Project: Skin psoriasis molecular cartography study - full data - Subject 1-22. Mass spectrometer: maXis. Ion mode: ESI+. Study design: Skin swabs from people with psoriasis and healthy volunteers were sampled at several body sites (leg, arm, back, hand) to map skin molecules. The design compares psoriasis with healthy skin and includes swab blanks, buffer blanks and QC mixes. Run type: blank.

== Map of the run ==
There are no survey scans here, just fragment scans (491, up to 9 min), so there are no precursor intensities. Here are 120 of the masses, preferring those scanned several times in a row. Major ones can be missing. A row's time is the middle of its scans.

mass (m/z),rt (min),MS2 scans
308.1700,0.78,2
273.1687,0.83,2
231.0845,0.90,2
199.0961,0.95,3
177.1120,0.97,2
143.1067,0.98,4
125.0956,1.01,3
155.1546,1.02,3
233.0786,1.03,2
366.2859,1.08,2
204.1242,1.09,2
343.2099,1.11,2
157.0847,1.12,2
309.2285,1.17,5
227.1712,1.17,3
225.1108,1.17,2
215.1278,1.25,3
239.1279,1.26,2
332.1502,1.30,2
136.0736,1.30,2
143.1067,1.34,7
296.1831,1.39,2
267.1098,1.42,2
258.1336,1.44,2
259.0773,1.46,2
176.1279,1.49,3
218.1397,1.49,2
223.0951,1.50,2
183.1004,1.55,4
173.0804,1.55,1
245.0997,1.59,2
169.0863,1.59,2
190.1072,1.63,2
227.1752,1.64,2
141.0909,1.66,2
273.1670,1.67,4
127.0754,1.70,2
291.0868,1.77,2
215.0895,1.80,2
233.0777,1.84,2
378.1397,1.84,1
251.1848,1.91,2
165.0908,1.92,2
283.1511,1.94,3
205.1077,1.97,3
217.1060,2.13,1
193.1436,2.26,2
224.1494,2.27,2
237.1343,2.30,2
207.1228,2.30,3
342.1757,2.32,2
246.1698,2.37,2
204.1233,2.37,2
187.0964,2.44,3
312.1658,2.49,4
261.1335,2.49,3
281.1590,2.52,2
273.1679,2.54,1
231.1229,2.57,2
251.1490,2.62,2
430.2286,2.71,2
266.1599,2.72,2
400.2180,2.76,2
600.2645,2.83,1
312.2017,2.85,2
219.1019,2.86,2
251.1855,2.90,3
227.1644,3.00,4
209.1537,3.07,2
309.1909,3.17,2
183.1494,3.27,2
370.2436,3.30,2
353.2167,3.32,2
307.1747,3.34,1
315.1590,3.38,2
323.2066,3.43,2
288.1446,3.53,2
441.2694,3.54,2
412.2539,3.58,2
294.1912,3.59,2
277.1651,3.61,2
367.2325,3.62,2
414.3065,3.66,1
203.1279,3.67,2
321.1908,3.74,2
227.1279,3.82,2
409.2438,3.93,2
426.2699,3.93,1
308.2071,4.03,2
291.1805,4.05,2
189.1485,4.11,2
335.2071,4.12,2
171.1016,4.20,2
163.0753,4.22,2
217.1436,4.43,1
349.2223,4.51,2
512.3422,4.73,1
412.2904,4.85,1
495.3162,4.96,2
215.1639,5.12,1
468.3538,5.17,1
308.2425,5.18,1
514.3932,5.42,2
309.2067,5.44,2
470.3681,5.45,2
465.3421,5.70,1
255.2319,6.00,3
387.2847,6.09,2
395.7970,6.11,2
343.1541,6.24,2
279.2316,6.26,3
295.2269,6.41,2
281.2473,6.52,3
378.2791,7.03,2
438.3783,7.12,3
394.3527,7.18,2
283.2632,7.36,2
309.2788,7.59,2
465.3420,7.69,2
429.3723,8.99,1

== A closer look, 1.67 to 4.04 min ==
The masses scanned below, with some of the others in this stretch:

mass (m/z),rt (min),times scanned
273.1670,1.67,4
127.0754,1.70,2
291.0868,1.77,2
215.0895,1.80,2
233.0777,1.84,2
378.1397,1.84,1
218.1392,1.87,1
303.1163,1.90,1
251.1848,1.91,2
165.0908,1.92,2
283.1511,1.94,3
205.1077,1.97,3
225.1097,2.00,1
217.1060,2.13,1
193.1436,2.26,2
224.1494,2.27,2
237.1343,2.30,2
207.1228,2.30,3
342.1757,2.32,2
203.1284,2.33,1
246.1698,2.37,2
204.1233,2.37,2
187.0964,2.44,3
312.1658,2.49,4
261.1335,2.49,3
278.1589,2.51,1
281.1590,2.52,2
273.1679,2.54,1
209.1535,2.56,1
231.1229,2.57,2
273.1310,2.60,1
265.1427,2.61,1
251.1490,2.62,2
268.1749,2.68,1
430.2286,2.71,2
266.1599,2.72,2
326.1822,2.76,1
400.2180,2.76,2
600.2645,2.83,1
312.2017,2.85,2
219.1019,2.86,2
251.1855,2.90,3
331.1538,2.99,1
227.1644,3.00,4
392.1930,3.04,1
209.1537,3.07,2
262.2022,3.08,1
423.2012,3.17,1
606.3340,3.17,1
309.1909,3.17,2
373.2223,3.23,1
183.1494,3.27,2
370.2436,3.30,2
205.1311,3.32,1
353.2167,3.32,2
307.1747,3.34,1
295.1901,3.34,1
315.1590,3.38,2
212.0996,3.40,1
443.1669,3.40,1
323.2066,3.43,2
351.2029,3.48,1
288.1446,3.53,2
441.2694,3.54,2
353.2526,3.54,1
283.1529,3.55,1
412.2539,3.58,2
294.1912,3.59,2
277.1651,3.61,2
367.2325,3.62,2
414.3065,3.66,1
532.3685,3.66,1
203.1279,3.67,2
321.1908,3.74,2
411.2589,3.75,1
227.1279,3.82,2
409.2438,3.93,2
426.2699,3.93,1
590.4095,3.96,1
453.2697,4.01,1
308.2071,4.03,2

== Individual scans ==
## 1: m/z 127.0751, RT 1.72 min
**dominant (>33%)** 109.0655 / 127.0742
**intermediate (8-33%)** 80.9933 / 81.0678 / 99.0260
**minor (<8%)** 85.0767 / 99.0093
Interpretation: Ion C7H11O2+, likely [M+H]+ of C7H10O2; structure open. Estimated probability 0.89.
Peak formulas, by exact mass:
- 127.0742: C7H11O2+ precursor
- 109.0655: C7H9O+

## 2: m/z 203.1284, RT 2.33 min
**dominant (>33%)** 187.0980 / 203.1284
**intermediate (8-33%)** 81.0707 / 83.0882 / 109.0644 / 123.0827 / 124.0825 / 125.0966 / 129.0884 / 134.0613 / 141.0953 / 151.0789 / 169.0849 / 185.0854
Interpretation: Best ion formula, uncertain: C10H19O4+. This scan alone may not settle the call.

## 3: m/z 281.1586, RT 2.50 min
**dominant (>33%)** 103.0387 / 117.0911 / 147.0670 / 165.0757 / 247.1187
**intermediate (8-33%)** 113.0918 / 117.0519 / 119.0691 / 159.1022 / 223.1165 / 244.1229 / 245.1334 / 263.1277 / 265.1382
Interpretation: Ion formula C12H25O7+; adduct and structure open. This ion alone may not settle the call.

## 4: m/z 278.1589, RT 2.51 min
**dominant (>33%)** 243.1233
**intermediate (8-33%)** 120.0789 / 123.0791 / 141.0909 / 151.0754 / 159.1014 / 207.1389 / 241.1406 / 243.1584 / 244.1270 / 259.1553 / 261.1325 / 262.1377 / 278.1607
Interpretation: Ion C12H24NO6+, likely [M+NH4]+ of C12H20O6; structure open. Estimated probability 0.89.
Peak formulas, by exact mass:
- 278.1607: C12H24NO6+ precursor
- 261.1325: C12H21O6+
- 243.1233: C12H19O5+
- 159.1014: C8H15O3+
- 151.0754: C9H11O2+
- 141.0909: C8H13O2+
- 123.0791: C8H11O+

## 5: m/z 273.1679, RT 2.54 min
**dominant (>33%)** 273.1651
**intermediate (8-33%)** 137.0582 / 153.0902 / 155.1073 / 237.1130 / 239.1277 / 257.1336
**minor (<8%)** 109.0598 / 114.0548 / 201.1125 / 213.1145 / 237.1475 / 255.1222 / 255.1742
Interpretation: Neutral losses: 2 H2O to 237.1475. No confident formula. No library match.

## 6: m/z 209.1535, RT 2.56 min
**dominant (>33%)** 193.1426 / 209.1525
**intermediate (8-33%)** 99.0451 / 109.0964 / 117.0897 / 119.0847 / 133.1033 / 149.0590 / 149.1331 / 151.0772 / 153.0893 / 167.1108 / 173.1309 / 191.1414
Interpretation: Ion formula C13H21O2+; adduct and structure open.

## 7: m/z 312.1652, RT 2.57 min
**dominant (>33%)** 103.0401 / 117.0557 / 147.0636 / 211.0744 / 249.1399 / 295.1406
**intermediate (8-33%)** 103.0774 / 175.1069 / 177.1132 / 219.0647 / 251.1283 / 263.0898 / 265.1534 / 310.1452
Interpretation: Best ion formula, uncertain: C12H26NO8+. This scan alone may not settle the call.

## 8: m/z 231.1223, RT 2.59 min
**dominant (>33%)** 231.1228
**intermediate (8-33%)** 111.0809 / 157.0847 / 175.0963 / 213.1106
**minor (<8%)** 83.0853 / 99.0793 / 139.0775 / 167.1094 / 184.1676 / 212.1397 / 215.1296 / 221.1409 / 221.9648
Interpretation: Best ion formula, uncertain: C11H19O5+. Estimated probability 0.86.
Peak formulas, by exact mass:
- 231.1228: C11H19O5+ precursor
- 213.1106: C11H17O4+
- 175.0963: C8H15O4+
- 157.0847: C8H13O3+
- 111.0809: C7H11O+
- 99.0793: C6H11O+
- 83.0853: C6H11+

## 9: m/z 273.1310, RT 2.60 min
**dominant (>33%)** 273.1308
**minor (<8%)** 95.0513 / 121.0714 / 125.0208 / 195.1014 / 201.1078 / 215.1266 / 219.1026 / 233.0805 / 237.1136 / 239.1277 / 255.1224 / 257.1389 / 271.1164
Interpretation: Ion formula C11H22NaO6+; adduct and structure open. This ion alone may not settle the call.

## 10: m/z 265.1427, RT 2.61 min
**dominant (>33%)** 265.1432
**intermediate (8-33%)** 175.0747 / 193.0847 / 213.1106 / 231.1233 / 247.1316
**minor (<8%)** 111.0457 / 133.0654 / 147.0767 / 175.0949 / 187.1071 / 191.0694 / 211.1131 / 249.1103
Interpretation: Ion C15H21O4+, likely [M+H]+ of C15H20O4; structure open. Estimated probability 0.71.
Peak formulas, by exact mass:
- 265.1432: C15H21O4+ precursor
- 249.1103: C14H17O4+
- 247.1316: C15H19O3+
- 213.1106: C11H17O4+
- 211.1131: C15H15O+
- 193.0847: C11H13O3+
- 191.0694: C11H11O3+
- 175.0747: C11H11O2+
- 133.0654: C9H9O+
Candidates for C15H20O4 [M+H]+, with the chance of each:
- Coronopilin, C=C1C(=O)OC2C1CCC(C)C1(O)CCC(=O)C21C: 0.10
- other: 0.90

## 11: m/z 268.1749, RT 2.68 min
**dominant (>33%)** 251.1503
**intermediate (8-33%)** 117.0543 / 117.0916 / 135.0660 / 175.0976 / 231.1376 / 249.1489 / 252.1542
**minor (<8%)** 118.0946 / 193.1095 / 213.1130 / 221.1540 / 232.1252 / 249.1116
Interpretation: Ranked ion formulas (unconfirmed): C11H26NO6+ 0.77. Assuming C11H26NO6+: assigned ions: 251.1503 C11H23O6+, 175.0976 C8H15O4+, 135.0660 C5H11O4+, 117.0916 C6H13O2+, 117.0543 C5H9O3+. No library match.

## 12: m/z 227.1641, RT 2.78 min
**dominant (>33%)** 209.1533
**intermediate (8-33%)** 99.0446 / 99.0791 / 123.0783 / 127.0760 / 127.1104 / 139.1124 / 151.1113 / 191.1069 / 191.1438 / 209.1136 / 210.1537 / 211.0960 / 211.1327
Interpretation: Ion C13H23O3+, likely [M+H]+ of C13H22O3; structure open. Estimated probability 0.72.
Peak formulas, by exact mass:
- 211.1327: C12H19O3+
- 209.1533: C13H21O2+
- 191.1438: C13H19O+
- 151.1113: C10H15O+
- 139.1124: C9H15O+
- 127.1104: C8H15O+
- 127.0760: C7H11O2+
- 99.0791: C6H11O+
- 99.0446: C5H7O2+

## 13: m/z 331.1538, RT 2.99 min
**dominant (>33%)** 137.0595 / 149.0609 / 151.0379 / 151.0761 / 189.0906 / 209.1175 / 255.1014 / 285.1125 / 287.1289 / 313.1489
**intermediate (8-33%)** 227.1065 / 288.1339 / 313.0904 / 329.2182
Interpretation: Neutral losses: C2H6O to 285.1125. Ranked ion formulas (unconfirmed): C19H23O5+ 0.85. Assuming C19H23O5+: assigned ions: 287.1289 C17H19O4+, 285.1125 C17H17O4+, 255.1014 C16H15O3+, 227.1065 C15H15O2+, 209.1175 C12H17O3+, 189.0906 C12H13O2+, 151.0761 C9H11O2+, 151.0379 C8H7O3+, 137.0595 C8H9O2+. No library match.

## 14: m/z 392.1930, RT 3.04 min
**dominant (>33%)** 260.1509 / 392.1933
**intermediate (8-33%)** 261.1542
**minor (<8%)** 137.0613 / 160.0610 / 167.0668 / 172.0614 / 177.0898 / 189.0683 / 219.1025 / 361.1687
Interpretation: Likely magnesium adduct ion: MgC16H33N2O5Cl+. Estimated probability 0.54.

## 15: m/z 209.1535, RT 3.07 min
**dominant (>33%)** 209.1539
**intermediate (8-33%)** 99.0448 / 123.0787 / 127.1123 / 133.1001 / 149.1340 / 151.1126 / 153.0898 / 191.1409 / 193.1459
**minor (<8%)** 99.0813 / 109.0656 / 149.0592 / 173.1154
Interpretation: This mass peaks at the same time as that of scan 12, and together they fit one molecule, C13H22O3, as [M+H]+ there and [M+H-H2O]+ here. So this ion is probably C13H21O2+.

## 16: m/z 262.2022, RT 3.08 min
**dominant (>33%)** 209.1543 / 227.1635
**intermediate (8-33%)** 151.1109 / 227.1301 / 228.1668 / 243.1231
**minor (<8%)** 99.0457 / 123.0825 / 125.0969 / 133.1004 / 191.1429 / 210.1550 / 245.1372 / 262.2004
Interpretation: Ion C13H28NO4+, likely [M+NH4]+ of C13H24O4; structure open. Estimated probability 0.89.
Peak formulas, by exact mass:
- 262.2004: C13H28NO4+ precursor
- 227.1635: C13H23O3+
- 209.1543: C13H21O2+
- 191.1429: C13H19O+
- 151.1109: C10H15O+
- 133.1004: C10H13+
- 125.0969: C8H13O+

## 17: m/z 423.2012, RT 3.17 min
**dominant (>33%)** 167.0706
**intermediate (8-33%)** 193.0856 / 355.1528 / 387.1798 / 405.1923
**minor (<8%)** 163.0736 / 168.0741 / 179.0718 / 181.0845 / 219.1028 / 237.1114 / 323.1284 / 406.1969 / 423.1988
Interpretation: [M+H]+ of C22H30O8; best candidate, uncertain: 5,5'-Dimethoxysecoisolariciresinol, COc1cc(CC(CO)C(CO)Cc2cc(OC)c(O)c(OC)c2)cc(OC)c1O. Estimated probability 0.57. Likely class: Dibenzylbutane lignans.
Peak formulas, by exact mass:
- 405.1923: C22H29O7+
- 387.1798: C22H27O6+
- 355.1528: C21H23O5+
- 323.1284: C20H19O4+
- 237.1114: C13H17O4+
- 219.1028: C13H15O3+
- 193.0856: C11H13O3+
- 181.0845: C10H13O3+
- 167.0706: C9H11O3+
Candidates for C22H30O8 [M+H]+, with the chance of each:
- 5,5'-Dimethoxysecoisolariciresinol, COc1cc(CC(CO)C(CO)Cc2cc(OC)c(O)c(OC)c2)cc(OC)c1O: 0.57
- other: 0.43

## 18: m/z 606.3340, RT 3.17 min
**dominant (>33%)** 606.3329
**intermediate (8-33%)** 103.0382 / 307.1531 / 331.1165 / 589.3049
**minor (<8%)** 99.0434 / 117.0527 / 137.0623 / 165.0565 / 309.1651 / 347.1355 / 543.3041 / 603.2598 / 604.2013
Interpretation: Neutral losses: NH3 to 589.3049. Small ions: 103.0382 C4H7O3+. No confident formula. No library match.

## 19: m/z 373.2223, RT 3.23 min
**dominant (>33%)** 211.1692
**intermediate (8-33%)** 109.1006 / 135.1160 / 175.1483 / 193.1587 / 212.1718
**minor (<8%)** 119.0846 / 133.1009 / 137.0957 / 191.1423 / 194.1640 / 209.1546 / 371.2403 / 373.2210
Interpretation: Tentatively CC1=C(CCC(C)OC2OC(CO)C(O)C(O)C2O)C(C)(C)CC(=O)C1 or a related isomer (C19H32O7, [M+H]+). Estimated probability 0.56. Likely class: Fatty Acyls.
Peak formulas, by exact mass:
- 373.2210: C19H33O7+ precursor
- 211.1692: C13H23O2+
- 193.1587: C13H21O+
- 175.1483: C13H19+
- 135.1160: C10H15+
- 119.0846: C9H11+
- 109.1006: C8H13+

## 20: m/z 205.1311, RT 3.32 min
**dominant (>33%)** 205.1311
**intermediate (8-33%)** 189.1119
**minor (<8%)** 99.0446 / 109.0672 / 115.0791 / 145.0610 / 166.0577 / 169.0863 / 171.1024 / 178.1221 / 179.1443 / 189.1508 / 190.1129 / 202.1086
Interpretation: Ion formula C10H18N2NaO+; adduct and structure open. This ion alone may not settle the call.

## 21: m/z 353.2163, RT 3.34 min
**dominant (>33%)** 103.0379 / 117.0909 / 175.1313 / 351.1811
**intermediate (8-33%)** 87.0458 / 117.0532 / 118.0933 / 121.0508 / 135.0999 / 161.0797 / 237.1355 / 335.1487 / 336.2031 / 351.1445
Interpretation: Best ion formula, uncertain: C16H33O8+. This ion alone may not settle the call.

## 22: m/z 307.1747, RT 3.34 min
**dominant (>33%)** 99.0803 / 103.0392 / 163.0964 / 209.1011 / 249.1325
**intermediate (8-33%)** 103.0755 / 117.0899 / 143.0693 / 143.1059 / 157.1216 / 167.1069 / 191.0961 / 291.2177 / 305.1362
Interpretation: Ion C14H27O7+, likely [M+H]+ of C14H26O7; structure open. Estimated probability 0.82.
Peak formulas, by exact mass:
- 249.1325: C11H21O6+
- 209.1011: C8H17O6+
- 167.1069: C10H15O2+
- 163.0964: C7H15O4+
- 157.1216: C9H17O2+
- 143.1059: C8H15O2+
- 143.0693: C7H11O3+
- 117.0899: C6H13O2+
- 103.0755: C5H11O2+
- 103.0392: C4H7O3+
- 99.0803: C6H11O+

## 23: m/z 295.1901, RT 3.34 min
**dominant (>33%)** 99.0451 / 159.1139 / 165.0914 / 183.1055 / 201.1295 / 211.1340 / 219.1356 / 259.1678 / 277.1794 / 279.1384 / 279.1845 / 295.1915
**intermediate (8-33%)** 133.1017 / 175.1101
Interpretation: Ion formula C17H27O4+; adduct and structure open.

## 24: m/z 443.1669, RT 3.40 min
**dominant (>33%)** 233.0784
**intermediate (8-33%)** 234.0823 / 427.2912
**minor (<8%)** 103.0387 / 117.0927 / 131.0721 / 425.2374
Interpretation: Best ion formula, uncertain: C22H28NaO8+. This scan alone may not settle the call. Estimated probability 0.80.
Peak formulas, by exact mass:
- 233.0784: C11H14NaO4+
- 103.0387: C4H7O3+

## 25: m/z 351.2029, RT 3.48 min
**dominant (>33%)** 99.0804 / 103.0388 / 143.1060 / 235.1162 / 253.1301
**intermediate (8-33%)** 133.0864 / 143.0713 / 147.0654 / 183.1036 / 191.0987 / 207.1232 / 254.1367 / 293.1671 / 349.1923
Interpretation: Best ion formula, uncertain: C16H31O8+. This ion alone may not settle the call. Estimated probability 0.63.
Peak formulas, by exact mass:
- 235.1162: C10H19O6+
- 207.1232: C9H19O5+
- 147.0654: C6H11O4+
- 143.1060: C8H15O2+
- 143.0713: C7H11O3+
- 133.0864: C6H13O3+
- 103.0388: C4H7O3+
- 99.0804: C6H11O+

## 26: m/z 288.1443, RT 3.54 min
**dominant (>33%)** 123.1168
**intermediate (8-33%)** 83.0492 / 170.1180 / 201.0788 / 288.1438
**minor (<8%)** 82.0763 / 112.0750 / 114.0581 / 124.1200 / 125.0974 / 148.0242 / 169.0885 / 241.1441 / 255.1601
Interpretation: Best ion formula, uncertain: C13H22NO6+. Estimated probability 0.53.
Peak formulas, by exact mass:
- 288.1438: C13H22NO6+ precursor
- 201.0788: C12H11NO2+•
- 170.1180: C9H16NO2+
- 148.0242: C4H6NO5+
- 123.1168: C9H15+
- 112.0750: C6H10NO+
- 83.0492: C5H7O+

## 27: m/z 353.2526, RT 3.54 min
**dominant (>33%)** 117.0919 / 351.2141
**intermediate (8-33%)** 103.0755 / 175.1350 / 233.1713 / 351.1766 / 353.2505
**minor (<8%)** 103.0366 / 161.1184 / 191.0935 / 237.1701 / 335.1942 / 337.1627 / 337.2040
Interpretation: Ion formula C17H37O7+; adduct and structure open. This scan alone may not settle the call.

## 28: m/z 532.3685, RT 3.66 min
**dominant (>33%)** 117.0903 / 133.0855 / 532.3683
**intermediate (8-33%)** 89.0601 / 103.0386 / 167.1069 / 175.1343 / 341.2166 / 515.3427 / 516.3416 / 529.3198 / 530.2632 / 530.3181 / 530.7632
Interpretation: Neutral losses: NH3 to 515.3427. Small ions: 103.0386 C4H7O3+, 89.0601 C4H9O2+. Commonly read as 89.0601 (polyethylene glycol unit), though other structures fit. No confident formula. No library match.

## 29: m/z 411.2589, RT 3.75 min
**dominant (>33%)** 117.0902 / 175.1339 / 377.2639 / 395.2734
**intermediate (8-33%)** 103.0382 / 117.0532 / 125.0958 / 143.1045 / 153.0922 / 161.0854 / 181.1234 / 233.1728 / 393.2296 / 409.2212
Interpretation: Best ion formula, uncertain: C19H39O9+. This scan alone may not settle the call. Estimated probability 0.69.
Peak formulas, by exact mass:
- 233.1728: C12H25O4+
- 181.1234: C11H17O2+
- 175.1339: C9H19O3+
- 125.0958: C8H13O+
- 117.0902: C6H13O2+
- 103.0382: C4H7O3+

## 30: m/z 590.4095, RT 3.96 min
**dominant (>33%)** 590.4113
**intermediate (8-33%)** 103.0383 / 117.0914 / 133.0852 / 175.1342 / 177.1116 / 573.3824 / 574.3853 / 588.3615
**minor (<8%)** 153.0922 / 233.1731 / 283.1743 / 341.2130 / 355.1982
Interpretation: Neutral losses: NH3 to 573.3824. Small ions: 103.0383 C4H7O3+. No confident formula. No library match.

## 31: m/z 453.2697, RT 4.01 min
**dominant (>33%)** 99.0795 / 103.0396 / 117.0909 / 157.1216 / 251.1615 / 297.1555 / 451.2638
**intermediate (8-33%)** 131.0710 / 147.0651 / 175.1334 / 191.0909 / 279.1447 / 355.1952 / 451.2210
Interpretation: Ion formula C21H41O10+; adduct and structure open. Estimated probability 0.97.
Peak formulas, by exact mass:
- 355.1952: C15H31O9+
- 297.1555: C12H25O8+
- 279.1447: C12H23O7+
- 191.0909: C8H15O5+
- 175.1334: C9H19O3+
- 157.1216: C9H17O2+
- 147.0651: C6H11O4+
- 131.0710: C6H11O3+
- 117.0909: C6H13O2+
- 103.0396: C4H7O3+
- 99.0795: C6H11O+

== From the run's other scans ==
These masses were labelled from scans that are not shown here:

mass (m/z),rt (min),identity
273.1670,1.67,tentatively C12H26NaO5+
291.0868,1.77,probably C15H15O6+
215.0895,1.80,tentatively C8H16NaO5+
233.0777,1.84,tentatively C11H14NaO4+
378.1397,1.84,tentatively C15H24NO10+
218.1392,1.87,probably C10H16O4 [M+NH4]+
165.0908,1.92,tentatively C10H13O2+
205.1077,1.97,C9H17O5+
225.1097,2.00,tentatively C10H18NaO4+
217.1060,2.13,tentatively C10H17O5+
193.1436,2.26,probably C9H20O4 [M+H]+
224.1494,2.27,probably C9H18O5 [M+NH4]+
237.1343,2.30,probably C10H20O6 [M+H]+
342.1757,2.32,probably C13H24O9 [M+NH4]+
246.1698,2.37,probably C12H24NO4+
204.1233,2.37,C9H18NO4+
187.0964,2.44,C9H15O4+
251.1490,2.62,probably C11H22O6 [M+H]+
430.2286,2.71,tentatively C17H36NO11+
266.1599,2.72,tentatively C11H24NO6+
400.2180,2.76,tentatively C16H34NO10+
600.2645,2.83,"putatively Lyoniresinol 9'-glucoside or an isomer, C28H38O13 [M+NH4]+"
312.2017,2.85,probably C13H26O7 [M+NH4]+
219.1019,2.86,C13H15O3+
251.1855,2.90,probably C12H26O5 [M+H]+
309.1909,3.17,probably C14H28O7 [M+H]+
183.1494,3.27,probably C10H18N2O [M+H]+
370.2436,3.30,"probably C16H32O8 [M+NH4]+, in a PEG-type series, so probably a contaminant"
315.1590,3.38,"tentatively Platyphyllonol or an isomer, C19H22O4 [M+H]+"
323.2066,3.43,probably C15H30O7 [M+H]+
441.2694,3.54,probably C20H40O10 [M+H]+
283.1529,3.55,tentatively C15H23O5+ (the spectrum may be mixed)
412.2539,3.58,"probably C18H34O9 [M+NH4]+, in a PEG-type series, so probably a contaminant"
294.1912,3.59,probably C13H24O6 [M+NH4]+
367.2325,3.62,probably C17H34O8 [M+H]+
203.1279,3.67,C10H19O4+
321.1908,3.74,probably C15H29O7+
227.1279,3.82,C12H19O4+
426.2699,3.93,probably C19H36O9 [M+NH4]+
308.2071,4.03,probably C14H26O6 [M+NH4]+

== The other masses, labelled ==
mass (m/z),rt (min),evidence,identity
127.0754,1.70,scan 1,probably C7H10O2 [M+H]+
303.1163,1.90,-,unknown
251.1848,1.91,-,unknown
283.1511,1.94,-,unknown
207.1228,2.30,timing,probably [M+H]+ of the molecule that gives 224.1494 (C9H18O5)
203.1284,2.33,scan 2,tentatively C10H19O4+
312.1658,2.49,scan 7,tentatively C12H26NO8+
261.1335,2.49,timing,probably [M+H]+ of the molecule that gives 278.1589 (C12H20O6)
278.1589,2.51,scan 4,probably C12H20O6 [M+NH4]+
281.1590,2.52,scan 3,probably C12H25O7+
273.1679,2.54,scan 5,unknown
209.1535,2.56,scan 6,probably C13H21O2+
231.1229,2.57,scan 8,tentatively C11H19O5+
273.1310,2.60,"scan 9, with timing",probably [M+Na]+ of the molecule that gives 251.1490 (C11H22O6)
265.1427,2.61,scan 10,probably C15H20O4 [M+H]+
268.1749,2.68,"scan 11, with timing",probably [M+NH4]+ of the molecule that gives 251.1490 (C11H22O6)
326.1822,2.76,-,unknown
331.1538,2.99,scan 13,unknown
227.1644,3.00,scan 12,probably C13H22O3 [M+H]+
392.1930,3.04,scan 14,probably a magnesium adduct ion
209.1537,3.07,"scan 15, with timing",probably [M+H-H2O]+ of the molecule that gives 227.1644 (C13H22O3)
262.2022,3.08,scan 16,probably C13H24O4 [M+NH4]+
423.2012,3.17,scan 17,"tentatively 5,5'-Dimethoxysecoisolariciresinol, C22H30O8 [M+H]+"
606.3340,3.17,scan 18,unknown
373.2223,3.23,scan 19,"tentatively CC1=C(CCC(C)OC2OC(CO)C(O)C(O)C2O)C(C)(C)CC(=O)C1 or an isomer, C19H32O7 [M+H]+"
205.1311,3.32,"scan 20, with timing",probably [M+Na]+ of the molecule that gives 183.1494 (C10H18N2O)
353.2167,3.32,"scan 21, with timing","probably [M+H]+ of the molecule that gives 370.2436 (C16H32O8), in a PEG-type series, so probably a contaminant"
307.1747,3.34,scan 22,probably C14H26O7 [M+H]+
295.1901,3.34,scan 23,probably C17H27O4+
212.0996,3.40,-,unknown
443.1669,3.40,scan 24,tentatively C22H28NaO8+
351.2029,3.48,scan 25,tentatively C16H31O8+
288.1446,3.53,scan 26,tentatively C13H22NO6+
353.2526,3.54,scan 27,probably C17H37O7+
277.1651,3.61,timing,probably [M+H]+ of the molecule that gives 294.1912 (C13H24O6)
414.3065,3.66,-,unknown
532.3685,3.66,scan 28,unknown
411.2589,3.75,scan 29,tentatively C19H39O9+
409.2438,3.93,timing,probably [M+H]+ of the molecule that gives 426.2699 (C19H36O9)
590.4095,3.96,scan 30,unknown
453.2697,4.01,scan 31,C21H41O10+

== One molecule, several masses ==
- At 2.27 min, 2 masses probably come from one molecule, C9H18O5: 224.1494 [M+NH4]+ and 207.1228 [M+H]+.
- At 2.51 min, 2 masses probably come from one molecule, C12H20O6: 278.1589 [M+NH4]+ and 261.1335 [M+H]+.
- At 2.62 min, 3 masses probably come from one molecule, C11H22O6: 251.1490 [M+H]+, 273.1310 [M+Na]+ and 268.1749 [M+NH4]+.
- At 3.00 min, 2 masses probably come from one molecule, C13H22O3: 227.1644 [M+H]+ and 209.1537 [M+H-H2O]+.
- At 3.27 min, 2 masses probably come from one molecule, C10H18N2O: 183.1494 [M+H]+ and 205.1311 [M+Na]+.
- At 3.30 min, 2 masses probably come from one molecule, C16H32O8, in a PEG-type series, so probably a contaminant: 370.2436 [M+NH4]+ and 353.2167 [M+H]+.
- At 3.59 min, 2 masses probably come from one molecule, C13H24O6: 294.1912 [M+NH4]+ and 277.1651 [M+H]+.
- At 3.93 min, 2 masses probably come from one molecule, C19H36O9: 426.2699 [M+NH4]+ and 409.2438 [M+H]+.